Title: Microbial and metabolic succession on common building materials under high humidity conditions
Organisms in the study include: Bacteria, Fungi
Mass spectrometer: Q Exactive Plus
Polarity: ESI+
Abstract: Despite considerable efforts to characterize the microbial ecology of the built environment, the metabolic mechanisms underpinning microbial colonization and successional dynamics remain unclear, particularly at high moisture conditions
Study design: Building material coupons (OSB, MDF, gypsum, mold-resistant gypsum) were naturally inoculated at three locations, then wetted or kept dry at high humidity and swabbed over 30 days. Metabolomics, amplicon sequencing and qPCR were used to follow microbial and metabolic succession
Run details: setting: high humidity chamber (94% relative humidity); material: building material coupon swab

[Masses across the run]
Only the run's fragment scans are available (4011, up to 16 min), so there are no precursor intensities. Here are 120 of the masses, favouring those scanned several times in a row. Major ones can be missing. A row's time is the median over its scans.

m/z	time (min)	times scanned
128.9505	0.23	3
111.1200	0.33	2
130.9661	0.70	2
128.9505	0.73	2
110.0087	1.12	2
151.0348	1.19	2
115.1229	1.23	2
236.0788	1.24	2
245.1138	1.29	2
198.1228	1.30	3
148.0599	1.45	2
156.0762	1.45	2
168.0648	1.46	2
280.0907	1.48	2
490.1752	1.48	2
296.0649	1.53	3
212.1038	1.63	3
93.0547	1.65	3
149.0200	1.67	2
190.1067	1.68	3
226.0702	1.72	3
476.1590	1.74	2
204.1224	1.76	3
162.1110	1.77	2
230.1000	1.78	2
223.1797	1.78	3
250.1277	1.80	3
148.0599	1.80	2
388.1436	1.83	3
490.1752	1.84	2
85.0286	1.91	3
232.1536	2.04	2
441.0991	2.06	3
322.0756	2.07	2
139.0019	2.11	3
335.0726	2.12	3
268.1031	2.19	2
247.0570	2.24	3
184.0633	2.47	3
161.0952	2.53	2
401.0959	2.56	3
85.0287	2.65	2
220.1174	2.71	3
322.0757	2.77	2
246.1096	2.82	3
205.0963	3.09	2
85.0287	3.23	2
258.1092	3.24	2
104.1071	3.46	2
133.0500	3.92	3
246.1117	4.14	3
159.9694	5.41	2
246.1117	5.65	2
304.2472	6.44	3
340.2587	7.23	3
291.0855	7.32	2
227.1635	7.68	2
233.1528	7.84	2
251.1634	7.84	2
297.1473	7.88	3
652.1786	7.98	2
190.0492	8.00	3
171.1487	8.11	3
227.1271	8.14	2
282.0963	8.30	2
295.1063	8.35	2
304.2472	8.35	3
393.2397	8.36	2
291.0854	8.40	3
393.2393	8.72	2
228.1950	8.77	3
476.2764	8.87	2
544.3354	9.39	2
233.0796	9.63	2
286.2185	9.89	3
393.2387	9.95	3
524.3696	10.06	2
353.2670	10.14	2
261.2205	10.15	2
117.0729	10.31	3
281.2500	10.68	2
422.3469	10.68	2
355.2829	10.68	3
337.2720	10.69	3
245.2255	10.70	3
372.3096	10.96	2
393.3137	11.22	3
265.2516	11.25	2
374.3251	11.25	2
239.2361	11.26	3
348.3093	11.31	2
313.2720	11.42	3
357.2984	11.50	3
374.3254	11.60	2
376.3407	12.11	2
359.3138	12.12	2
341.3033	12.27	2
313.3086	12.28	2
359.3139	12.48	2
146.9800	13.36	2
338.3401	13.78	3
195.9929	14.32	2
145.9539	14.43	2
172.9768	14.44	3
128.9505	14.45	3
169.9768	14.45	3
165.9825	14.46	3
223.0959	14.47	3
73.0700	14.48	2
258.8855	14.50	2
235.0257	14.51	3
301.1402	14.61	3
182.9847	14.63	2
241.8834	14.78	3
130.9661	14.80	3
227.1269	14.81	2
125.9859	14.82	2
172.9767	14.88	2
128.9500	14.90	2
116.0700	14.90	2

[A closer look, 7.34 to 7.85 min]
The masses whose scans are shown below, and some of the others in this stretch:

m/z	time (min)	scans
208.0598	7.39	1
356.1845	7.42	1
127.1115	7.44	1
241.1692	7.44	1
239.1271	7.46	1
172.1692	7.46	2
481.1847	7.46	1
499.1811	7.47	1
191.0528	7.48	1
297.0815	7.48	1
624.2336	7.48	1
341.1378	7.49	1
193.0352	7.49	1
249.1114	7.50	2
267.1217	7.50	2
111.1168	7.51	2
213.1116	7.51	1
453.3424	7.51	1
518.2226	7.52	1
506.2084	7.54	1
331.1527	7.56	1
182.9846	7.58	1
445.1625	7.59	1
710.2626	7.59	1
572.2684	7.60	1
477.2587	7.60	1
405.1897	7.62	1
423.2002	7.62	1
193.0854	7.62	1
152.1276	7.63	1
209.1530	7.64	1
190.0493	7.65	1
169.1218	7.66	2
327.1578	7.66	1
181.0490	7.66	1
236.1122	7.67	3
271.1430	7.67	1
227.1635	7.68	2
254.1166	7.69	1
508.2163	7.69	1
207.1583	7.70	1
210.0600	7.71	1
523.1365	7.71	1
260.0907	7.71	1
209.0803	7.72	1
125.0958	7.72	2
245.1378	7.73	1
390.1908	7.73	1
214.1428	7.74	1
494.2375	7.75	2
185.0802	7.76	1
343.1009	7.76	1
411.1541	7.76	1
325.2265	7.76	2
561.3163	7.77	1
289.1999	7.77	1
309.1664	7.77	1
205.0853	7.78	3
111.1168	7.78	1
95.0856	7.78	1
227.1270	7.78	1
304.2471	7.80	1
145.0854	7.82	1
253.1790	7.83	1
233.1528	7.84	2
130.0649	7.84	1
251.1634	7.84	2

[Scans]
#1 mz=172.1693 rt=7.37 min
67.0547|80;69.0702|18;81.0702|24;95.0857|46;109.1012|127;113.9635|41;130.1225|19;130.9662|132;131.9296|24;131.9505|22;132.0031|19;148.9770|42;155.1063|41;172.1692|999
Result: Likely formula C10H21NO ([M+H]+, ion C10H22NO+).

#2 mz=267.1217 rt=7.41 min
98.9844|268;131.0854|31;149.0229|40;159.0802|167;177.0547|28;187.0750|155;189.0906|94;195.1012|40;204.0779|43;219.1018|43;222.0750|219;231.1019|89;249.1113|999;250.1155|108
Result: Likely formula C14H18O5 ([M+H]+, ion C14H19O5+). (p = 0.93).
Peaks:
159.0802: C11H11O+
187.0750: C12H11O2+
189.0906: C12H13O2+
219.1018: C13H15O3+
231.1019: C14H15O3+
249.1113: C14H17O4+

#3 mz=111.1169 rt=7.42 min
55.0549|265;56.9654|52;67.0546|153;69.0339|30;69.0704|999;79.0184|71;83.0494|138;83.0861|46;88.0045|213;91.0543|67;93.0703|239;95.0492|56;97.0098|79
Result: The ion is C8H15+. (p = 1.00).
Peaks:
55.0549: C4H7+
67.0546: C5H7+
69.0704: C5H9+
83.0861: C6H11+

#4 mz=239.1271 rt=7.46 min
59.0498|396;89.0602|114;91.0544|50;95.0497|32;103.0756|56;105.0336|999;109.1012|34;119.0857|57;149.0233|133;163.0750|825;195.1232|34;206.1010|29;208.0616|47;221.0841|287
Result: Likely formula C13H18O4 ([M+H]+, ion C13H19O4+). (p = 0.97).
Peaks:
59.0498: C3H7O+
89.0602: C4H9O2+
91.0544: C7H7+
103.0756: C5H11O2+
105.0336: C7H5O+
119.0857: C9H11+
163.0750: C10H11O2+
Structure candidates for C13H18O4 [M+H]+, most likely first:
0.14 2-[2-(2-methoxyethoxy)ethoxy]-1-phenylethanone, COCCOCCOCC(=O)c1ccccc1
0.09 1-(2-hydroxypropoxy)propan-2-yl benzoate, CC(O)COCC(C)OC(=O)c1ccccc1
0.77 something else

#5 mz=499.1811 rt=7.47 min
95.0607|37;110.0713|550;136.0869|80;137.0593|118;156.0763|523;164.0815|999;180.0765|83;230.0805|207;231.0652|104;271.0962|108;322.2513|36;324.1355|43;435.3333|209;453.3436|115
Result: By mass alone: 156.0763 C6H10N3O2+, 136.0869 C7H10N3+, 110.0713 C5H8N3+. No formula scored well. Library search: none.

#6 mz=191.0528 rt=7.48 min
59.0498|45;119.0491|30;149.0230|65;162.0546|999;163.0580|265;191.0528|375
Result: Likely formula C10H7NO3 ([M+H]+, ion C10H8NO3+). What was isolated is the M+1 isotope of that ion. (p = 0.82)

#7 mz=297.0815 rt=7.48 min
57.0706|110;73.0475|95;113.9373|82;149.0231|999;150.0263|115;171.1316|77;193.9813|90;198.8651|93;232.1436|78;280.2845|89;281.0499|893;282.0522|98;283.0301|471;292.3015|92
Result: Reads as siloxane background ion. (p = 0.95)

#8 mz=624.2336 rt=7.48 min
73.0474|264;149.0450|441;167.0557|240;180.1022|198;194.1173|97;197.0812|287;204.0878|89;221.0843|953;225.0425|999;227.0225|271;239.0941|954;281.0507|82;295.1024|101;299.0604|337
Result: Reads as siloxane background ion. (p = 0.95)

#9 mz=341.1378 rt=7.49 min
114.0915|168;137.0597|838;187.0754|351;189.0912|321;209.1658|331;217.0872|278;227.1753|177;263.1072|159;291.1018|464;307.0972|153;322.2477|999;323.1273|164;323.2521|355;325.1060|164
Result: The ion is C20H21O5+. (p = 1.00).
Peaks:
137.0597: C8H9O2+
187.0754: C12H11O2+
189.0912: C12H13O2+
263.1072: C18H15O2+
291.1018: C19H15O3+
307.0972: C19H15O4+
323.1273: C20H19O4+
325.1060: C19H17O5+
Structure candidates for C20H22O6 [M+H-H2O]+, most likely first:
0.35 pinoresinol, COc1cc(C2OCC3C(c4ccc(O)c(OC)c4)OCC23)ccc1O
0.06 COc1cc(C2c3cc(O)c(OC)cc3CC3C(O)OCC23)ccc1O
0.04 Sanshodiol, COc1cc(C2OCC(Cc3ccc4c(c3)OCO4)C2CO)ccc1O
0.55 something else

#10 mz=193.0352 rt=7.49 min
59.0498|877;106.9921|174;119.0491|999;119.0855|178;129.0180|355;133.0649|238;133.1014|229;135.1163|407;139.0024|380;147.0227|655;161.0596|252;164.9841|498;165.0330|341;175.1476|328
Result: By mass alone: 59.0498 C3H7O+. No formula scored well. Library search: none.

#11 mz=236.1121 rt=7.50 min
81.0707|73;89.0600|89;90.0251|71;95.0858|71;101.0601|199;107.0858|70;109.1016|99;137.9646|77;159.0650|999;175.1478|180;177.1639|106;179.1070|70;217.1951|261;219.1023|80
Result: Likely formula C9H14O6 ([M+NH4]+, ion C9H18NO6+). (p = 0.93).
Peaks:
81.0707: C6H9+
89.0600: C4H9O2+
95.0858: C7H11+
101.0601: C5H9O2+
107.0858: C8H11+
109.1016: C8H13+
159.0650: C7H11O4+
Structure candidates for C9H14O6 [M+NH4]+, most likely first:
0.34 1,1-diacetyloxypropan-2-yl acetate, CC(=O)OC(C)C(OC(C)=O)OC(C)=O
0.19 triacetin, CC(=O)OCC(COC(C)=O)OC(C)=O
0.04 3,3-diacetyloxypropyl acetate, CC(=O)OCCC(OC(C)=O)OC(C)=O
0.43 something else

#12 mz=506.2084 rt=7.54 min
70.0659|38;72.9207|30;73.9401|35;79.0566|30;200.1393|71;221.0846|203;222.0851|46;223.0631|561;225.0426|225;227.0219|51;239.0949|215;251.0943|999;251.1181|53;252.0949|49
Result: Reads as siloxane background ion. (p = 0.95)

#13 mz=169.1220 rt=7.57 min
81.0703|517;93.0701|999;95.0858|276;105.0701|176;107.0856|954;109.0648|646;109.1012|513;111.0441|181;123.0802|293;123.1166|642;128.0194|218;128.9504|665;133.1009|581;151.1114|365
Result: Likely formula C10H16O2 ([M+H]+, ion C10H17O2+). (p = 0.96).
Peaks:
81.0703: C6H9+
93.0701: C7H9+
95.0858: C7H11+
105.0701: C8H9+
107.0856: C8H11+
109.0648: C7H9O+
109.1012: C8H13+
111.0441: C6H7O2+
123.0802: C8H11O+
123.1166: C9H15+
133.1009: C10H13+
151.1114: C10H15O+

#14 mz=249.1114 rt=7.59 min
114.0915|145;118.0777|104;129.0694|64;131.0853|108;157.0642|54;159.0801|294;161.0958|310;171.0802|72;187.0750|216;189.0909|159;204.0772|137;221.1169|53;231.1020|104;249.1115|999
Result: Comes out with scan 2, and the two masses fit one molecule, C14H18O5, as [M+H]+ there and [M+H-H2O]+ here. The ion is then C14H17O4+.
Peaks:
118.0777: C9H10+•
129.0694: C10H9+
131.0853: C10H11+
157.0642: C11H9O+
159.0801: C11H11O+
161.0958: C11H13O+
171.0802: C12H11O+
187.0750: C12H11O2+
189.0909: C12H13O2+
204.0772: C12H12O3+•
221.1169: C13H17O3+
231.1020: C14H15O3+
249.1115: precursor

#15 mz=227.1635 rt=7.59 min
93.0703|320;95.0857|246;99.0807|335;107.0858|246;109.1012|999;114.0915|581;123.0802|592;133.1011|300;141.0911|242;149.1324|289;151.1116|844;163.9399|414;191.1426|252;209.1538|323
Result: Likely formula C13H22O3 ([M+H]+, ion C13H23O3+). (p = 0.96).
Peaks:
93.0703: C7H9+
95.0857: C7H11+
99.0807: C6H11O+
107.0858: C8H11+
109.1012: C8H13+
123.0802: C8H11O+
133.1011: C10H13+
141.0911: C8H13O2+
149.1324: C11H17+
151.1116: C10H15O+
191.1426: C13H19O+
209.1538: C13H21O2+

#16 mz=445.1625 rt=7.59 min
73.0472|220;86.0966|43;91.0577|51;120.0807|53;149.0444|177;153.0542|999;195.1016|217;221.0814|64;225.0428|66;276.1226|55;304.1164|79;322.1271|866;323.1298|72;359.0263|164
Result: By mass alone: 120.0807 C8H10N+. Candidate ion formulas, none certain: C19H29N2O8S+, score 0.27. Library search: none.

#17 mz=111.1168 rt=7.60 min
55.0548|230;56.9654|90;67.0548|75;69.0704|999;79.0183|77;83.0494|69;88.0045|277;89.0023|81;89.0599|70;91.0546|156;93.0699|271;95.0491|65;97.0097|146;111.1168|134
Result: The ion is C8H15+. (p = 1.00).
Peaks:
55.0548: C4H7+
67.0548: C5H7+
69.0704: C5H9+
111.1168: precursor

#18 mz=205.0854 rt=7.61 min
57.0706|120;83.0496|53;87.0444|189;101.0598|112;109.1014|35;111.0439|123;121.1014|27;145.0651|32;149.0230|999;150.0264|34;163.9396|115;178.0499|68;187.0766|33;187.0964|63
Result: The ion is C12H13O3+. (p = 1.00).
Peaks:
57.0706: C4H9+
83.0496: C5H7O+
87.0444: C4H7O2+
101.0598: C5H9O2+
111.0439: C6H7O2+
149.0230: C8H5O3+

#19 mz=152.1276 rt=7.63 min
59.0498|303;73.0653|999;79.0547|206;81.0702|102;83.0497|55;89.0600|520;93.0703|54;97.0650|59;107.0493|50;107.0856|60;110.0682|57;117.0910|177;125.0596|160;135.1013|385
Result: [M+NH4]+ of C6H14O3; a weak lead is 2-(2-Ethoxyethoxy)ethanol, CCOCCOCCO or something close to it. (p = 0.51). Likely class: Organooxygen compounds.
Peaks:
59.0498: C3H7O+
73.0653: C4H9O+
81.0702: C6H9+
83.0497: C5H7O+
89.0600: C4H9O2+
117.0910: C6H13O2+
135.1013: C6H15O3+
Structure candidates for C6H14O3 [M+NH4]+, most likely first:
0.50 2-(2-Ethoxyethoxy)ethanol, CCOCCOCCO
0.50 something else

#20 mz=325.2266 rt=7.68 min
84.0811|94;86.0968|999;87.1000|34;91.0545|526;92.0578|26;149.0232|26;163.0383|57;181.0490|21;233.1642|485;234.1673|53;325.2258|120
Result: [M]+ of Denatonium (C21H29N2O); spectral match. CC[N+](CC)(CC(=O)Nc1c(C)cccc1C)Cc1ccccc1. Class: Organic acids and derivatives / Carboxylic acids and derivatives.
Peaks:
84.0811: C5H10N+
86.0968: C5H12N+
91.0545: C7H7+ benzyl/tropylium
233.1642: C14H21N2O+
325.2258: precursor

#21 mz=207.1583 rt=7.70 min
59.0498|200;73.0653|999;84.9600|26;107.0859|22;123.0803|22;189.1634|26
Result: Likely formula C10H22O4 ([M+H]+, ion C10H23O4+). (p = 0.98). Likely class: Organooxygen compounds.
Peaks:
59.0498: C3H7O+
73.0653: C4H9O+
Structure candidates for C10H22O4 [M+H]+, most likely first:
0.44 COCC(C)OCC(C)OCC(C)O
0.04 2-[2-(2-methoxypropoxy)propoxy]propan-1-ol, COC(C)COC(C)COC(C)CO
0.52 something else

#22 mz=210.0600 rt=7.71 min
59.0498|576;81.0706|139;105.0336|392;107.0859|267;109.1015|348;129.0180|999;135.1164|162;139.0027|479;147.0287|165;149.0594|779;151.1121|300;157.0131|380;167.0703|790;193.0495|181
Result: Tentative composition C6H12NO7+. This spectrum alone may not be enough to confirm it. Some main peaks are unassigned, so the spectrum may be mixed.

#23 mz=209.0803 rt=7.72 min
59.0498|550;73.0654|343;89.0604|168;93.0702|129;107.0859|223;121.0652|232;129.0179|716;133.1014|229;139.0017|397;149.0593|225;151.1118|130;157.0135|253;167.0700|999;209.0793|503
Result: Formula only (level 4): ion C11H13O4+; adduct uncertain.
Peaks:
59.0498: C3H7O+
73.0654: C4H9O+
89.0604: C4H9O2+
93.0702: C7H9+
107.0859: C8H11+
121.0652: C8H9O+
129.0179: C5H5O4+
149.0593: C9H9O2+
167.0700: C9H11O3+
209.0793: precursor

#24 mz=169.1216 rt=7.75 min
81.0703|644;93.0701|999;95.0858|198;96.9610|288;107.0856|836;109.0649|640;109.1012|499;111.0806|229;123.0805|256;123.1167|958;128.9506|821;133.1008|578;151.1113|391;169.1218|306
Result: Likely formula C10H16O2 ([M+H]+, ion C10H17O2+). (p = 0.96).
Peaks:
81.0703: C6H9+
93.0701: C7H9+
95.0858: C7H11+
107.0856: C8H11+
109.0649: C7H9O+
109.1012: C8H13+
111.0806: C7H11O+
123.0805: C8H11O+
123.1167: C9H15+
133.1008: C10H13+
151.1113: C10H15O+
169.1218: precursor

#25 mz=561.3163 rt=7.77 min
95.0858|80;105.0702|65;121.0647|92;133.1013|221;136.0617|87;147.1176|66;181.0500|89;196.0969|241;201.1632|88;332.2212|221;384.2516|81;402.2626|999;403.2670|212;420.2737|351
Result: By mass alone: 147.1176 C11H15+, 133.1013 C10H13+, 105.0702 C8H9+, 95.0858 C7H11+. No formula scored well. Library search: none.

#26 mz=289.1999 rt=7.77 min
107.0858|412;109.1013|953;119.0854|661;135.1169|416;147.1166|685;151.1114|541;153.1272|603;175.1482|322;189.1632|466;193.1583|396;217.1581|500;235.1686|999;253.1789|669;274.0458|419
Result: Likely formula C15H28O5 ([M+H]+, ion C15H29O5+). (p = 0.93).
Peaks:
107.0858: C8H11+
109.1013: C8H13+
119.0854: C9H11+
135.1169: C10H15+
147.1166: C11H15+
151.1114: C10H15O+
153.1272: C10H17O+
175.1482: C13H19+
189.1632: C14H21+
193.1583: C13H21O+
217.1581: C15H21O+
235.1686: C15H23O2+
253.1789: C15H25O3+

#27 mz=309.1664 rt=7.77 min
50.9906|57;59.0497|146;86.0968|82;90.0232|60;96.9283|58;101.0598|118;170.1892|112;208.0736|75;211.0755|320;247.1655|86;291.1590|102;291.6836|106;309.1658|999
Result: By mass alone: 101.0598 C5H9O2+, 86.0968 C5H12N+, 59.0497 C3H7O+. No formula scored well. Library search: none.

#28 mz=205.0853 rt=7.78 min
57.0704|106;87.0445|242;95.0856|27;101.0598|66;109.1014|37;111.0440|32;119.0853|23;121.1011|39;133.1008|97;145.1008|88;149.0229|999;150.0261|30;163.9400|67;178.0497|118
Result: The ion is C12H13O3+. (p = 1.00).
Peaks:
57.0704: C4H9+
87.0445: C4H7O2+
101.0598: C5H9O2+
133.1008: C10H13+
149.0229: C8H5O3+

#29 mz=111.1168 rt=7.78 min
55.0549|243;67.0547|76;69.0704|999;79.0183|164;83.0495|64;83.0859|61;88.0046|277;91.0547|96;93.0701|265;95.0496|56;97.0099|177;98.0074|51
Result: The ion is C8H15+. (p = 1.00).
Peaks:
55.0549: C4H7+
67.0547: C5H7+
69.0704: C5H9+
83.0859: C6H11+

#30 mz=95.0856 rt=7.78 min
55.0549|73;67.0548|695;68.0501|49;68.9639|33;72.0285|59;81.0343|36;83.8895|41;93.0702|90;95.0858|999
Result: The ion is C7H11+. (p = 1.00).
Peaks:
55.0549: C4H7+
67.0548: C5H7+
95.0858: precursor

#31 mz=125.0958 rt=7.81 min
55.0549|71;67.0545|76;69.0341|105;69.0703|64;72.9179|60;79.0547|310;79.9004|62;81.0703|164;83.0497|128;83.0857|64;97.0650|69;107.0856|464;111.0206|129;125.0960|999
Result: The ion is C8H13O+. May be an in-source fragment. (p = 1.00).
Peaks:
55.0549: C4H7+
67.0545: C5H7+
69.0341: C4H5O+
69.0703: C5H9+
79.0547: C6H7+
81.0703: C6H9+
83.0497: C5H7O+
83.0857: C6H11+
97.0650: C6H9O+
107.0856: C8H11+
125.0960: precursor

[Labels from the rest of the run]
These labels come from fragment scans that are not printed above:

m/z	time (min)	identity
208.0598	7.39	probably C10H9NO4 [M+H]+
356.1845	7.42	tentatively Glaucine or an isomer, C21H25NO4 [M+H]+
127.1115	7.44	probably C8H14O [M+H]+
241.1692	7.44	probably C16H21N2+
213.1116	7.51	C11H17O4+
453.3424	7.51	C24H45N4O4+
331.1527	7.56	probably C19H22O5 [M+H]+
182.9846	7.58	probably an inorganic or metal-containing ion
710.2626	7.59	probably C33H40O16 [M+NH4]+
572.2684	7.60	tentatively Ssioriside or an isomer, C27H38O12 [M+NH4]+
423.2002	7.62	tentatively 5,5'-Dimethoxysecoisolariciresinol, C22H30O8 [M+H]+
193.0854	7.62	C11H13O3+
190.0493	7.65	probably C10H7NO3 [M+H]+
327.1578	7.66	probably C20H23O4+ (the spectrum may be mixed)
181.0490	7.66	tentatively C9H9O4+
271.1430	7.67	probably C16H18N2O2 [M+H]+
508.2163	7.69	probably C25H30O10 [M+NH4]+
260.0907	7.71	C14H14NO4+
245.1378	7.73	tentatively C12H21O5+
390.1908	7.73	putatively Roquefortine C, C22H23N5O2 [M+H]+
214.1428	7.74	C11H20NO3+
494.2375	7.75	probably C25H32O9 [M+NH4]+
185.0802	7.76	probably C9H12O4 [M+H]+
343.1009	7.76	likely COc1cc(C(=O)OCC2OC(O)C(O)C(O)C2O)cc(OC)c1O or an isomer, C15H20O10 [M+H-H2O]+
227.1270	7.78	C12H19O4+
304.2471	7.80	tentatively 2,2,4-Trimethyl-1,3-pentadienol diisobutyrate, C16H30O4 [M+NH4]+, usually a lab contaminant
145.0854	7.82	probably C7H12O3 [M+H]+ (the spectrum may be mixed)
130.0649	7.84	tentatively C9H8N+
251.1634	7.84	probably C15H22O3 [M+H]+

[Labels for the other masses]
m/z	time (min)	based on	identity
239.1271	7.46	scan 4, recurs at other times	probably C13H18O4 [M+H]+ (perhaps background, or a peak's tail)
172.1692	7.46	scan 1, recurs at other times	probably C10H21NO [M+H]+ (perhaps background, or a peak's tail)
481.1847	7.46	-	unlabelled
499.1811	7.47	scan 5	unlabelled
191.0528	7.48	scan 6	perhaps an isotope peak of C10H8NO3+
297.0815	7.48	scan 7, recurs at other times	probably a siloxane background ion (perhaps background, or a peak's tail)
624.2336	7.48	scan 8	probably a siloxane background ion
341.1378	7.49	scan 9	C20H21O5+
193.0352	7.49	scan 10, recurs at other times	unlabelled (perhaps background, or a peak's tail)
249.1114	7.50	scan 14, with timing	probably [M+H-H2O]+ of the molecule that gives 267.1217 (C14H18O5)
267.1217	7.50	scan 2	probably C14H18O5 [M+H]+
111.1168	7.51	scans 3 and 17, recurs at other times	C8H15+ (perhaps background, or a peak's tail)
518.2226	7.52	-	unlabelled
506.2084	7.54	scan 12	probably a siloxane background ion
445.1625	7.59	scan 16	unlabelled
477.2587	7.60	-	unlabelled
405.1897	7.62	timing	probably [M+H-H2O]+ of the molecule that gives 423.2002 (tentatively 5,5'-Dimethoxysecoisolariciresinol)
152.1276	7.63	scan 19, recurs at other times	tentatively 2-(2-Ethoxyethoxy)ethanol or an isomer, C6H14O3 [M+NH4]+, usually a lab contaminant (perhaps background, or a peak's tail)
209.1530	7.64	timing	probably [M+H-H2O]+ of the molecule that gives 227.1635 (C13H22O3)
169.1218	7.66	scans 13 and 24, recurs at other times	probably C10H16O2 [M+H]+ (perhaps background, or a peak's tail)
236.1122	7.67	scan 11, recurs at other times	probably C9H14O6 [M+NH4]+ (perhaps background, or a peak's tail)
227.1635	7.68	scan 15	probably C13H22O3 [M+H]+
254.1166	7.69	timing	probably [M+H-NH3]+ of the molecule that gives 271.1430 (C16H18N2O2)
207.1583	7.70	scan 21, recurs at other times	probably C10H22O4 [M+H]+ (perhaps background, or a peak's tail)
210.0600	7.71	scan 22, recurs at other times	tentatively C6H12NO7+ (the spectrum may be mixed) (perhaps background, or a peak's tail)
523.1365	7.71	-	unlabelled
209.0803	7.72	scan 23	C11H13O4+
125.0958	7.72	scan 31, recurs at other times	C8H13O+ (perhaps background, or a peak's tail)
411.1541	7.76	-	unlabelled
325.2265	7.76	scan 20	putatively Denatonium, C21H29N2O [M]+, usually a lab contaminant
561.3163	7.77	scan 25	unlabelled
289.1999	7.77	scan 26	probably C15H28O5 [M+H]+
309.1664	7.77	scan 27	unlabelled
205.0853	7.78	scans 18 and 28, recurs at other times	C12H13O3+ (perhaps background, or a peak's tail)
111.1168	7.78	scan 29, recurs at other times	C8H15+ (perhaps background, or a peak's tail)
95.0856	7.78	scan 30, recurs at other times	C7H11+ (perhaps background, or a peak's tail)
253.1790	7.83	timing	probably [M+H-2H2O]+ of the molecule that gives 289.1999 (C15H28O5)
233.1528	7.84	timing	probably [M+H-H2O]+ of the molecule that gives 251.1634 (C15H22O3)

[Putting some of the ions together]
- At 7.50 min, 2 masses probably come from one molecule, C14H18O5: 267.1217 [M+H]+ and 249.1114 [M+H-H2O]+.
- At 7.62 min, 2 masses probably come from one molecule, tentatively 5,5'-Dimethoxysecoisolariciresinol (C22H30O8): 423.2002 [M+H]+ and 405.1897 [M+H-H2O]+.
- At 7.67 min, 2 masses probably come from one molecule, C16H18N2O2: 271.1430 [M+H]+ and 254.1166 [M+H-NH3]+.
- At 7.68 min, 2 masses probably come from one molecule, C13H22O3: 227.1635 [M+H]+ and 209.1530 [M+H-H2O]+.
- At 7.77 min, 2 masses probably come from one molecule, C15H28O5: 289.1999 [M+H]+ and 253.1790 [M+H-2H2O]+.
- At 7.84 min, 2 masses probably come from one molecule, C15H22O3: 251.1634 [M+H]+ and 233.1528 [M+H-H2O]+.